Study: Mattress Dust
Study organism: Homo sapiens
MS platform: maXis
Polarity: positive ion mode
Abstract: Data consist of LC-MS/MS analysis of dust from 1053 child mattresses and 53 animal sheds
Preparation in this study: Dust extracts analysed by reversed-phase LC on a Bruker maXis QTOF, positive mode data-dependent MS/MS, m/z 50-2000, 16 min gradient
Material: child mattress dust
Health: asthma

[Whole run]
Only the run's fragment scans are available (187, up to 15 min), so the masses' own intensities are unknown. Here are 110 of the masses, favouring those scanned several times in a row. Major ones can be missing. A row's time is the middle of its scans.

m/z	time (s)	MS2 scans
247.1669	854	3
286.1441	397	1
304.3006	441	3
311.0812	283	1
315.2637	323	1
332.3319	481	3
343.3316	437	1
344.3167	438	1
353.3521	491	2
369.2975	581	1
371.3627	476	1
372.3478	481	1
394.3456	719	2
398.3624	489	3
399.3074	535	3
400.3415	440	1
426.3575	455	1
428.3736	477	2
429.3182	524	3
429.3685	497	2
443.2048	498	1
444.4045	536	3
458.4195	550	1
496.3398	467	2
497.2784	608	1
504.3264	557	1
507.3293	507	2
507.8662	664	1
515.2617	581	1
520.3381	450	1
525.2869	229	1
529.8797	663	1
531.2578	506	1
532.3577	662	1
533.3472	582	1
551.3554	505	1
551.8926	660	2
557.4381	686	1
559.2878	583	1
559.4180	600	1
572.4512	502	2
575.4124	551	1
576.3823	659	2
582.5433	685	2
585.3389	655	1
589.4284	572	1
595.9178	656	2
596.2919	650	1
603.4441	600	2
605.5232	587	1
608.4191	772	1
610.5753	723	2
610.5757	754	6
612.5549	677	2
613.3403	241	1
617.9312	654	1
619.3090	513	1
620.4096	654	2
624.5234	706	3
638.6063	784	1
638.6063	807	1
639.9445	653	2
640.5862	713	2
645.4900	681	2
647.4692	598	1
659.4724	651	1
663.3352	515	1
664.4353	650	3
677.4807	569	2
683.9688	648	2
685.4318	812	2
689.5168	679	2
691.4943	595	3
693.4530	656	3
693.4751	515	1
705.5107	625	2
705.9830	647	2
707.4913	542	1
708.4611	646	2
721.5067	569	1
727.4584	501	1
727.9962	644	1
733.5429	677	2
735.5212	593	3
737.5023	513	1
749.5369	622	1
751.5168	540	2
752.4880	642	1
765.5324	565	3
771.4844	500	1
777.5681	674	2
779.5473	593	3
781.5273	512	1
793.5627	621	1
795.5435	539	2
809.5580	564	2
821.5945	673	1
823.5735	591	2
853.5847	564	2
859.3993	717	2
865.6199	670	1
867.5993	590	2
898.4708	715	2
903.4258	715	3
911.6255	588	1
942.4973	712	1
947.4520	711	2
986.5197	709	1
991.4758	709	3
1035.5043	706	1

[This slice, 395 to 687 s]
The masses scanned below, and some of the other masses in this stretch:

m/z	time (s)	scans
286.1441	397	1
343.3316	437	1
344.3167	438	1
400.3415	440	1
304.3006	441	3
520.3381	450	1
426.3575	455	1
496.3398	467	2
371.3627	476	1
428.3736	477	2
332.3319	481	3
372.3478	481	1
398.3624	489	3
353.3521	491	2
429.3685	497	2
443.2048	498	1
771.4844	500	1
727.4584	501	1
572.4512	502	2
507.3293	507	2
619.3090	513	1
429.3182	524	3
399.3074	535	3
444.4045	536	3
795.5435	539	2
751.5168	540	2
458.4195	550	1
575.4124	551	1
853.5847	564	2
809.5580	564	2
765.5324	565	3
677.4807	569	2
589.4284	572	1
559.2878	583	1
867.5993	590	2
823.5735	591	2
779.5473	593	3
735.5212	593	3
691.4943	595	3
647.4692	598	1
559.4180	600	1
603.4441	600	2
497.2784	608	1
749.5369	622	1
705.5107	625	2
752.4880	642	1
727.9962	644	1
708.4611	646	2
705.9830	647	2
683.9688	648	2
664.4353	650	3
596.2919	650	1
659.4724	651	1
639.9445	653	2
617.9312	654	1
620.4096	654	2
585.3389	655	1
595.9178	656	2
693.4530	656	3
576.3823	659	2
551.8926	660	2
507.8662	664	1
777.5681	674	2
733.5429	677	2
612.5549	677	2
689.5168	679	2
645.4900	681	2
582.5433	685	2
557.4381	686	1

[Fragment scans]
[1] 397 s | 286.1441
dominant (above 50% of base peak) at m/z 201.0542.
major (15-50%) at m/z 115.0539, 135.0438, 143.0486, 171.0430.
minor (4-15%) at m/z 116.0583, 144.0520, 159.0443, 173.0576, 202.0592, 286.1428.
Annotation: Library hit: Piperine; C17H19NO3; [M+H]+; N1(C(=O)C=CC=Cc2ccc3c(c2)OCO3)CCCCC1. Stereochemistry is not determined.
Peaks:
115.0539 = C9H7+
135.0438 = C8H7O2+
143.0486 = C10H7O+
159.0443 = C10H7O2+
171.0430 = C11H7O2+
173.0576 = C11H9O2+ (*C=CC=Cc1ccc2c(c1)OCO2)
201.0542 = C12H9O3+ (*C(=O)C=CC=Cc1ccc2c(c1)OCO2)
286.1428 = C17H20NO3+ (precursor)

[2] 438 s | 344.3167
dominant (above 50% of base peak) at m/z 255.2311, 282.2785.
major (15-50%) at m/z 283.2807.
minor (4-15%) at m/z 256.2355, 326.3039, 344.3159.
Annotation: Tentative composition C20H42NO3+.
Peaks:
255.2311 = C16H31O2+ (C4H11NO lost)
282.2785 = C18H36NO+ (C2H6O2 lost)
326.3039 = C20H40NO2+ (H2O lost)
344.3159 = C20H42NO3+ (precursor)

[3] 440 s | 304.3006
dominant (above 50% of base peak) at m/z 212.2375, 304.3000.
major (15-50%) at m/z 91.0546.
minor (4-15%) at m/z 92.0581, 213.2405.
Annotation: [M]+ of C21H38N: Benzododecinium, CCCCCCCCCCCC[N+](C)(C)Cc1ccccc1, or an isomer much like it.
Peaks:
91.0546 = C7H7+
212.2375 = C14H30N+ (C7H8 lost)
304.3000 = C21H38N+ (precursor)

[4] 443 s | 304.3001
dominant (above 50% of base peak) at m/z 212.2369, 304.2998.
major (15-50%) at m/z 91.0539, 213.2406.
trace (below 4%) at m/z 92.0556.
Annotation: [M]+ of C21H38N: Benzododecinium, CCCCCCCCCCCC[N+](C)(C)Cc1ccccc1, or an isomer much like it.
Peaks:
91.0539 = C7H7+
212.2369 = C14H30N+ (C7H8 lost)
304.2998 = C21H38N+ (precursor)

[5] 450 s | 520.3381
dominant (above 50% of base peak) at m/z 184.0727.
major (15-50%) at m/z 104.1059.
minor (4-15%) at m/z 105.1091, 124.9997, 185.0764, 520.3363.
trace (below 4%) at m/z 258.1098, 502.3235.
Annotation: Fragments are those of a lysophosphatidylcholine. Mass fits LPC 18:2, C26H50NO7P, as [M+H]+.
Peaks:
104.1059 = C5H14NO+
124.9997 = C2H6O4P+
184.0727 = C5H15NO4P+
520.3363 = C26H51NO7P+ (precursor)

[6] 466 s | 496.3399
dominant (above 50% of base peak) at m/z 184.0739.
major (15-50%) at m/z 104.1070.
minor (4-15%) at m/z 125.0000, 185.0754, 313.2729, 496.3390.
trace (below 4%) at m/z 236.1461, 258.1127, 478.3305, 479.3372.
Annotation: Level 3: LPC 16:0 | C24H50NO7P | [M+H]+.
Peaks:
104.1070 = C5H14NO+
125.0000 = C2H6O4P+
313.2729 = C19H37O3+
496.3390 = C24H51NO7P+ (precursor)

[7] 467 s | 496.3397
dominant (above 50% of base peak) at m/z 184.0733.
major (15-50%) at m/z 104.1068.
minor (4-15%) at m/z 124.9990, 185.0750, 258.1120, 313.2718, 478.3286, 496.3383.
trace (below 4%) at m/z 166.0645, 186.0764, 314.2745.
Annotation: LPC 16:0, C24H50NO7P, [M+H]+; lysophosphatidylcholine by its class-specific fragments. Branching and the place of the chain on the backbone are not determined.
Peaks:
104.1068 = C5H14NO+
124.9990 = C2H6O4P+
184.0733 = C5H15NO4P+
313.2718 = C19H37O3+
478.3286 = C24H49NO6P+ (H2O lost)
496.3383 = C24H51NO7P+ (precursor)

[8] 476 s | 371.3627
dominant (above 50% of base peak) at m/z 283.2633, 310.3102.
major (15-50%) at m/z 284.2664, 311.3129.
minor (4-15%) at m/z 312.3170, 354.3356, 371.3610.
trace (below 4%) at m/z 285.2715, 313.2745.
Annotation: C22H47N2O2+; most likely C22H46N2O2 as [M+H]+. No structure assigned.
Peaks:
283.2633 = C18H35O2+ (C4H12N2 lost)
310.3102 = C20H40NO+ (C2H7NO lost)
354.3356 = C22H44NO2+ (NH3 lost)
371.3610 = C22H47N2O2+ (precursor)

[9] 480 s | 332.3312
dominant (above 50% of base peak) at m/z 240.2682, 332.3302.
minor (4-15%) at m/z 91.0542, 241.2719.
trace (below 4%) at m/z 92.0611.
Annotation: [M]+ of C23H42N: Benzyl-dimethyl-tetradecylammonium, CCCCCCCCCCCCCC[N+](C)(C)Cc1ccccc1, or an isomer much like it.
Peaks:
91.0542 = C7H7+
240.2682 = C16H34N+ (C7H8 lost)
332.3302 = C23H42N+ (precursor)

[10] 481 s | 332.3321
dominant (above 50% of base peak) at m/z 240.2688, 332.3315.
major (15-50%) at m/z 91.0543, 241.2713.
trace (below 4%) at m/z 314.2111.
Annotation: [M]+ of C23H42N: Benzyl-dimethyl-tetradecylammonium, CCCCCCCCCCCCCC[N+](C)(C)Cc1ccccc1, or an isomer much like it. Class: Benzene and substituted derivatives.
Peaks:
91.0543 = C7H7+
240.2688 = C16H34N+ (C7H8 lost)
332.3315 = C23H42N+ (precursor)

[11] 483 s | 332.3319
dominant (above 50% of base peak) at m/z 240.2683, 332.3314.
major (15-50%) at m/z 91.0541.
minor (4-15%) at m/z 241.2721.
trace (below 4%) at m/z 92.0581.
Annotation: [M]+ of C23H42N: Benzyl-dimethyl-tetradecylammonium, CCCCCCCCCCCCCC[N+](C)(C)Cc1ccccc1, or an isomer much like it. Class: Benzene and substituted derivatives.
Peaks:
91.0541 = C7H7+
240.2683 = C16H34N+ (C7H8 lost)
332.3314 = C23H42N+ (precursor)

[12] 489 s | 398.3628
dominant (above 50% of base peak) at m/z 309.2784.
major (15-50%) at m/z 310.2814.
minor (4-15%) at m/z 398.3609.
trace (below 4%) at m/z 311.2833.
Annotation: Tentatively CCCCCCCCC=CCCCCCCCC(=O)OCC[N+](C)(C)CCO or a related isomer (C24H48NO3, [M]+). Class: Fatty Acyls.
Peaks:
309.2784 = C20H37O2+ (C4H11NO lost)
398.3609 = C24H48NO3+ (precursor)

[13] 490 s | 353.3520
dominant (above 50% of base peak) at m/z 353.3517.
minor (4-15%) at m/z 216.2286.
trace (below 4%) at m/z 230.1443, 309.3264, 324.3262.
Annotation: Tentative composition C22H45N2O+. This scan alone may not settle the call.

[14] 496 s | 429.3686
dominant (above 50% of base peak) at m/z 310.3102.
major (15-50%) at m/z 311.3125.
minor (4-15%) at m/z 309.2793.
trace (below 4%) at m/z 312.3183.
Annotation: Likely CCCCCCCCCCCCCCCCCC(=O)NCCN(CCO)CC(=O)O or a close isomer (C24H48N2O4, [M+H]+).
Peaks:
309.2793 = C20H37O2+
310.3102 = C20H40NO+

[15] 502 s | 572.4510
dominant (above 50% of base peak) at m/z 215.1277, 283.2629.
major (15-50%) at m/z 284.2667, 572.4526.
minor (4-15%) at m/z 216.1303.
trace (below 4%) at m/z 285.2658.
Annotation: Tentative composition C32H62NO7+.
Ranked candidates for C32H62NO7 [M]+:
CCCCCCCCCCCCCCCC(=O)OCC[N+](C)(CCO)CCOC(=O)CCCCCCCC(=O)O (in silico) (14%)
other (86%)
Peaks:
215.1277 = C11H19O4+
283.2629 = C18H35O2+
572.4526 = C32H62NO7+ (precursor)

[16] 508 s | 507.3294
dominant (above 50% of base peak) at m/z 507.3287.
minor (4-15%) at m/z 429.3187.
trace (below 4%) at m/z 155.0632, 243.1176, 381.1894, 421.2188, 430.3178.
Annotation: Composition C29H47O7+; not identified further. This scan alone may not settle the call.

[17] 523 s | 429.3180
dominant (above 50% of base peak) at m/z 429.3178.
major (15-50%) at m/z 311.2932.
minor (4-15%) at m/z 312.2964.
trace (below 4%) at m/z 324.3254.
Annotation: Likely Laureth-5, CCCCCCCCCCCCOCCOCCOCCOCCOCCO or a close isomer (C22H46O6, [M+Na]+). Class: Organooxygen compounds. This ion alone may not settle the call.
Peaks:
311.2932 = C20H39O2+
429.3178 = C22H46NaO6+ (precursor)

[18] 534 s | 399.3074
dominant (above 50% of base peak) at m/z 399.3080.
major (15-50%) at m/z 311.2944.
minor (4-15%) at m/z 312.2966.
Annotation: Tentatively 2-[2-[2-(2-tridecan-7-yloxyethoxy)ethoxy]ethoxy]ethanol, CCCCCCC(CCCCCC)OCCOCCOCCOCCO or a related isomer (C21H44O5, [M+Na]+). This ion alone may not settle the call.
Peaks:
311.2944 = C20H39O2+
399.3080 = C21H44NaO5+ (precursor)

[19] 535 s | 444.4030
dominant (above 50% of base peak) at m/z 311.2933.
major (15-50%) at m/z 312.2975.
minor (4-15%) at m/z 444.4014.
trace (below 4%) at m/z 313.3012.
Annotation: Tentative composition C26H54NO4+.
Ranked candidates for C26H54NO4 [M]+:
CCCCCCCCCCCCCCCCCC(=O)OCC[N+](C)(C)CCOCCO (in silico) (11%)
other (89%)
Peaks:
311.2933 = C20H39O2+
444.4014 = C26H54NO4+ (precursor)

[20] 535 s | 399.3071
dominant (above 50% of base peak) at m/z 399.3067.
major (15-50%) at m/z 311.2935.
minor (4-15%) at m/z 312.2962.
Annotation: Tentatively 2-[2-[2-(2-tridecan-7-yloxyethoxy)ethoxy]ethoxy]ethanol, CCCCCCC(CCCCCC)OCCOCCOCCOCCO or a related isomer (C21H44O5, [M+Na]+). This ion alone may not settle the call.
Peaks:
311.2935 = C20H39O2+
399.3067 = C21H44NaO5+ (precursor)

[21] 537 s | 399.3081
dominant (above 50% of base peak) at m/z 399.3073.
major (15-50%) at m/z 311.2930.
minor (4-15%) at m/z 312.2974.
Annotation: Tentatively 2-[2-[2-(2-tridecan-7-yloxyethoxy)ethoxy]ethoxy]ethanol, CCCCCCC(CCCCCC)OCCOCCOCCOCCO or a related isomer (C21H44O5, [M+Na]+). This ion alone may not settle the call.
Peaks:
311.2930 = C20H39O2+
399.3073 = C21H44NaO5+ (precursor)

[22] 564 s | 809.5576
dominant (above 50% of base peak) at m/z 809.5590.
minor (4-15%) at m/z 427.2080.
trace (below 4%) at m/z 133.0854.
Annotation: C40H82NaO14+; most likely C40H82O14 as [M+Na]+. No structure assigned. This ion alone may not settle the call.
Peaks:
133.0854 = C6H13O3+
809.5590 = C40H82NaO14+ (precursor)

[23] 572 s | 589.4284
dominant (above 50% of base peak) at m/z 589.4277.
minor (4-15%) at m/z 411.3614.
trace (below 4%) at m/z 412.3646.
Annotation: Tentative composition C32H61O9+. This scan alone may not settle the call.
Ranked candidates for C32H60O9 [M+H]+:
C=C(C)C(=O)OCCOCCOCCOCCOCCOCCOC(=O)CCCCCCCCCCCCCCC (16%)
other (84%)
Peaks:
411.3614 = C29H47O+
589.4277 = C32H61O9+ (precursor)

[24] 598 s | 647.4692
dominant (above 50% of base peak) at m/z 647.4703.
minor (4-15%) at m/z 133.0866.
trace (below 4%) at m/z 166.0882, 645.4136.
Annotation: C33H68NaO10+; most likely C33H68O10 as [M+Na]+. No structure assigned. This scan alone may not settle the call.
Ranked candidates for C33H68O10 [M+Na]+:
CCCCCCCCCCCCCCCOCCOCCOCCOCCOCCOCCOCCOCCOCCO (17%)
CCCCCCCCCCCCOCC(C)OCC(C)OCC(C)OCCOCCOCCOCCOCCOCCO (7%)
CCCCCCCCCCCCCOCCOCCOCCOCCOCCOCCOCCOCCOCCOCC (6%)
other (70%)
Peaks:
133.0866 = C6H13O3+
647.4703 = C33H68NaO10+ (precursor)

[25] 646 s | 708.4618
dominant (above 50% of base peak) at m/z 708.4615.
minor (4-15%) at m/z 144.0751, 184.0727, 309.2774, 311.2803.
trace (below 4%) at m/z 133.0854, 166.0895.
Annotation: Level 4: C39H67NO8P+.
Peaks:
184.0727 = C5H15NO4P+
309.2774 = C20H37O2+
708.4615 = C39H67NO8P+ (precursor)

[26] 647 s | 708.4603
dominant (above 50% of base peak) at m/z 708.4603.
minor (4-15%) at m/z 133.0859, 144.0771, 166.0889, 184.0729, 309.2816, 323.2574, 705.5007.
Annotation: Formula only (level 4): ion C39H67NO8P+; adduct uncertain.
Peaks:
184.0729 = C5H15NO4P+
309.2816 = C20H37O2+
323.2574 = C20H35O3+
708.4603 = C39H67NO8P+ (precursor)

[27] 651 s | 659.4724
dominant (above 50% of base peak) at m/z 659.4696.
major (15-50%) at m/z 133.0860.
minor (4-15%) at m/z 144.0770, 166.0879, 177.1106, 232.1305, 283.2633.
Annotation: Tentatively CCCCCCCCCCCCCCCCCC(=O)OCCOCCOCCOCCOCCOCCOCCOCCO or a related isomer (C34H68O10, [M+Na]+). This scan alone may not settle the call.
Peaks:
283.2633 = C18H35O2+
659.4696 = C34H68NaO10+ (precursor)

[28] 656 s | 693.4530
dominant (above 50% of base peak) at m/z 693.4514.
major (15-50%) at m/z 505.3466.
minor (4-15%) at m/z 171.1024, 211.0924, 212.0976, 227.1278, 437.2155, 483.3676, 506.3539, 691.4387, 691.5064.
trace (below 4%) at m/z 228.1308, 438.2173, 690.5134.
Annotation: Tentative composition C37H66NaO10+.
Peaks:
171.1024 = C9H15O3+
211.0924 = C9H16NaO4+
437.2155 = C21H34NaO8+
693.4514 = C37H66NaO10+ (precursor)

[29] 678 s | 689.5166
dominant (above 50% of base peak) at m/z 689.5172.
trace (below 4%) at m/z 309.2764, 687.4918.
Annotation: Tentatively CCCCCCC=CCCCCCCCC(=O)OC(COC(=O)CCCCCCCCCCCCCCC)COP(=O)(O)OCCC or a related isomer (C38H73O8P, [M+H]+). This scan alone may not settle the call.
Peaks:
309.2764 = C20H37O2+
689.5172 = C38H74O8P+ (precursor)

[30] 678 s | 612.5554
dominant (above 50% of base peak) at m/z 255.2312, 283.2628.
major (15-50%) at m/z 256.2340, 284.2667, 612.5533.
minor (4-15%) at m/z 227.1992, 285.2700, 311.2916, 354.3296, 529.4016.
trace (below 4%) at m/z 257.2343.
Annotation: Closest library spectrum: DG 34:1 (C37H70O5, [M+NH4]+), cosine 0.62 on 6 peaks; too weak to name it.

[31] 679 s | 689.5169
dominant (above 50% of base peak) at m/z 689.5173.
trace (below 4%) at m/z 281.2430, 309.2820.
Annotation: Tentatively CCCCCCC=CCCCCCCCC(=O)OC(COC(=O)CCCCCCCCCCCCCCC)COP(=O)(O)OCCC or a related isomer (C38H73O8P, [M+H]+). This scan alone may not settle the call.
Peaks:
309.2820 = C20H37O2+
689.5173 = C38H74O8P+ (precursor)

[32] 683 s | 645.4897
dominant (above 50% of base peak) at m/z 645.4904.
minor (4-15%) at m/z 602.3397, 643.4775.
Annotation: Tentative composition C34H70NaO9+. This ion alone may not settle the call.

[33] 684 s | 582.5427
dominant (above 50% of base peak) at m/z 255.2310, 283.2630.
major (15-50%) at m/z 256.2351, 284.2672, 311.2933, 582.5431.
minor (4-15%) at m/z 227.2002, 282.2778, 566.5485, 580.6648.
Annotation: Tentative composition C36H72NO4+. Class: Fatty Acyls.
Peaks:
227.2002 = C14H27O2+
255.2310 = C16H31O2+
282.2778 = C18H36NO+
283.2630 = C18H35O2+
311.2933 = C20H39O2+
582.5431 = C36H72NO4+ (precursor)

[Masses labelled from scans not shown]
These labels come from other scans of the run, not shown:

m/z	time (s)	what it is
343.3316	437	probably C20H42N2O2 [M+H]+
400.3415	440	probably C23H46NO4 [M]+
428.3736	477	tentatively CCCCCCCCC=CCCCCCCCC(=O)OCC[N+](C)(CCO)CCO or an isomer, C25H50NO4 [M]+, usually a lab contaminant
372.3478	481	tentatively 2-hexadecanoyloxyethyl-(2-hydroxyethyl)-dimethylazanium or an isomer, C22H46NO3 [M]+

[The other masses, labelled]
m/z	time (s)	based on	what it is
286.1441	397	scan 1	putatively Piperine, C17H19NO3 [M+H]+
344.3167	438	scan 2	tentatively C20H42NO3+
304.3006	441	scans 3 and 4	Benzododecinium or an isomer, C21H38N [M]+, usually a lab contaminant
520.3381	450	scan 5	LPC 18:2, C26H50NO7P [M+H]+
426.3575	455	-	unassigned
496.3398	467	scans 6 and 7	LPC 16:0, C24H50NO7P [M+H]+
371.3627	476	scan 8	probably C22H46N2O2 [M+H]+
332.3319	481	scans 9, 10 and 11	Benzyl-dimethyl-tetradecylammonium or an isomer, C23H42N [M]+, usually a lab contaminant
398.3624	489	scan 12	tentatively CCCCCCCCC=CCCCCCCCC(=O)OCC[N+](C)(C)CCO or an isomer, C24H48NO3 [M]+, usually a lab contaminant
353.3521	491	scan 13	tentatively C22H45N2O+
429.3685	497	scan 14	likely CCCCCCCCCCCCCCCCCC(=O)NCCN(CCO)CC(=O)O or an isomer, C24H48N2O4 [M+H]+, usually a lab contaminant
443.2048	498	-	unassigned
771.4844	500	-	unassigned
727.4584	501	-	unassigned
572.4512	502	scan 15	tentatively C32H62NO7+
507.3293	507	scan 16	probably C29H47O7+
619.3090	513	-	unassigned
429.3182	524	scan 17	likely Laureth-5 or an isomer, C22H46O6 [M+Na]+, usually a lab contaminant
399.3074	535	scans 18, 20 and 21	tentatively 2-[2-[2-(2-tridecan-7-yloxyethoxy)ethoxy]ethoxy]ethanol or an isomer, C21H44O5 [M+Na]+, usually a lab contaminant
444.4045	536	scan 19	tentatively C26H54NO4+
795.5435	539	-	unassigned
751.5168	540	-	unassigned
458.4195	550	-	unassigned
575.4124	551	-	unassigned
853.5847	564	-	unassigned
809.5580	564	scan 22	probably C40H82O14 [M+Na]+
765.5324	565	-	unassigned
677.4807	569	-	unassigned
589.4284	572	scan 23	tentatively C32H61O9+
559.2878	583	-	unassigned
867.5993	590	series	likely a PEG-type polymer or detergent, in a series 44.026 Da apart in neutral mass
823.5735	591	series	likely a PEG-type polymer or detergent, in a series 44.026 Da apart in neutral mass
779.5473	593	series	likely a PEG-type polymer or detergent, in a series 44.026 Da apart in neutral mass
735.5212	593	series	likely a PEG-type polymer or detergent, in a series 44.026 Da apart in neutral mass
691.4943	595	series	likely a PEG-type polymer or detergent, in a series 44.026 Da apart in neutral mass
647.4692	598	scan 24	probably C33H68O10 [M+Na]+, in a PEG-type series, so probably a contaminant
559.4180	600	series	likely a PEG-type polymer or detergent, in a series 44.026 Da apart in neutral mass
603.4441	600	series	likely a PEG-type polymer or detergent, in a series 44.026 Da apart in neutral mass
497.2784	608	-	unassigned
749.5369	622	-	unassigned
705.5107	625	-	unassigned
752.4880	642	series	likely a PEG-type polymer or detergent, in a series 44.026 Da apart in neutral mass
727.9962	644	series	likely a PEG-type polymer or detergent, in a series 44.026 Da apart in neutral mass
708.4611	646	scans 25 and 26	C39H67NO8P+, in a PEG-type series, so probably a contaminant
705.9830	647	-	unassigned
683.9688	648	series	likely a PEG-type polymer or detergent, in a series 44.026 Da apart in neutral mass
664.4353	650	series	likely a PEG-type polymer or detergent, in a series 44.026 Da apart in neutral mass
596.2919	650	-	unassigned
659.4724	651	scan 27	tentatively CCCCCCCCCCCCCCCCCC(=O)OCCOCCOCCOCCOCCOCCOCCOCCO or an isomer, C34H68O10 [M+Na]+, usually a lab contaminant
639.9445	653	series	likely a PEG-type polymer or detergent, in a series 44.026 Da apart in neutral mass
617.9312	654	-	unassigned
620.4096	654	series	likely a PEG-type polymer or detergent, in a series 44.026 Da apart in neutral mass
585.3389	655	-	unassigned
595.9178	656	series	likely a PEG-type polymer or detergent, in a series 44.026 Da apart in neutral mass
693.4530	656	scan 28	tentatively C37H66NaO10+
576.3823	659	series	likely a PEG-type polymer or detergent, in a series 44.026 Da apart in neutral mass
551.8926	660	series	likely a PEG-type polymer or detergent, in a series 44.026 Da apart in neutral mass
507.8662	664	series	likely a PEG-type polymer or detergent, in a series 44.026 Da apart in neutral mass
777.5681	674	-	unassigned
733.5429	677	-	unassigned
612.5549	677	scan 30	unassigned
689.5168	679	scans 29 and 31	tentatively CCCCCCC=CCCCCCCCC(=O)OC(COC(=O)CCCCCCCCCCCCCCC)COP(=O)(O)OCCC or an isomer, C38H73O8P [M+H]+
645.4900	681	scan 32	tentatively C34H70NaO9+
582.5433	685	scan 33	tentatively C36H72NO4+
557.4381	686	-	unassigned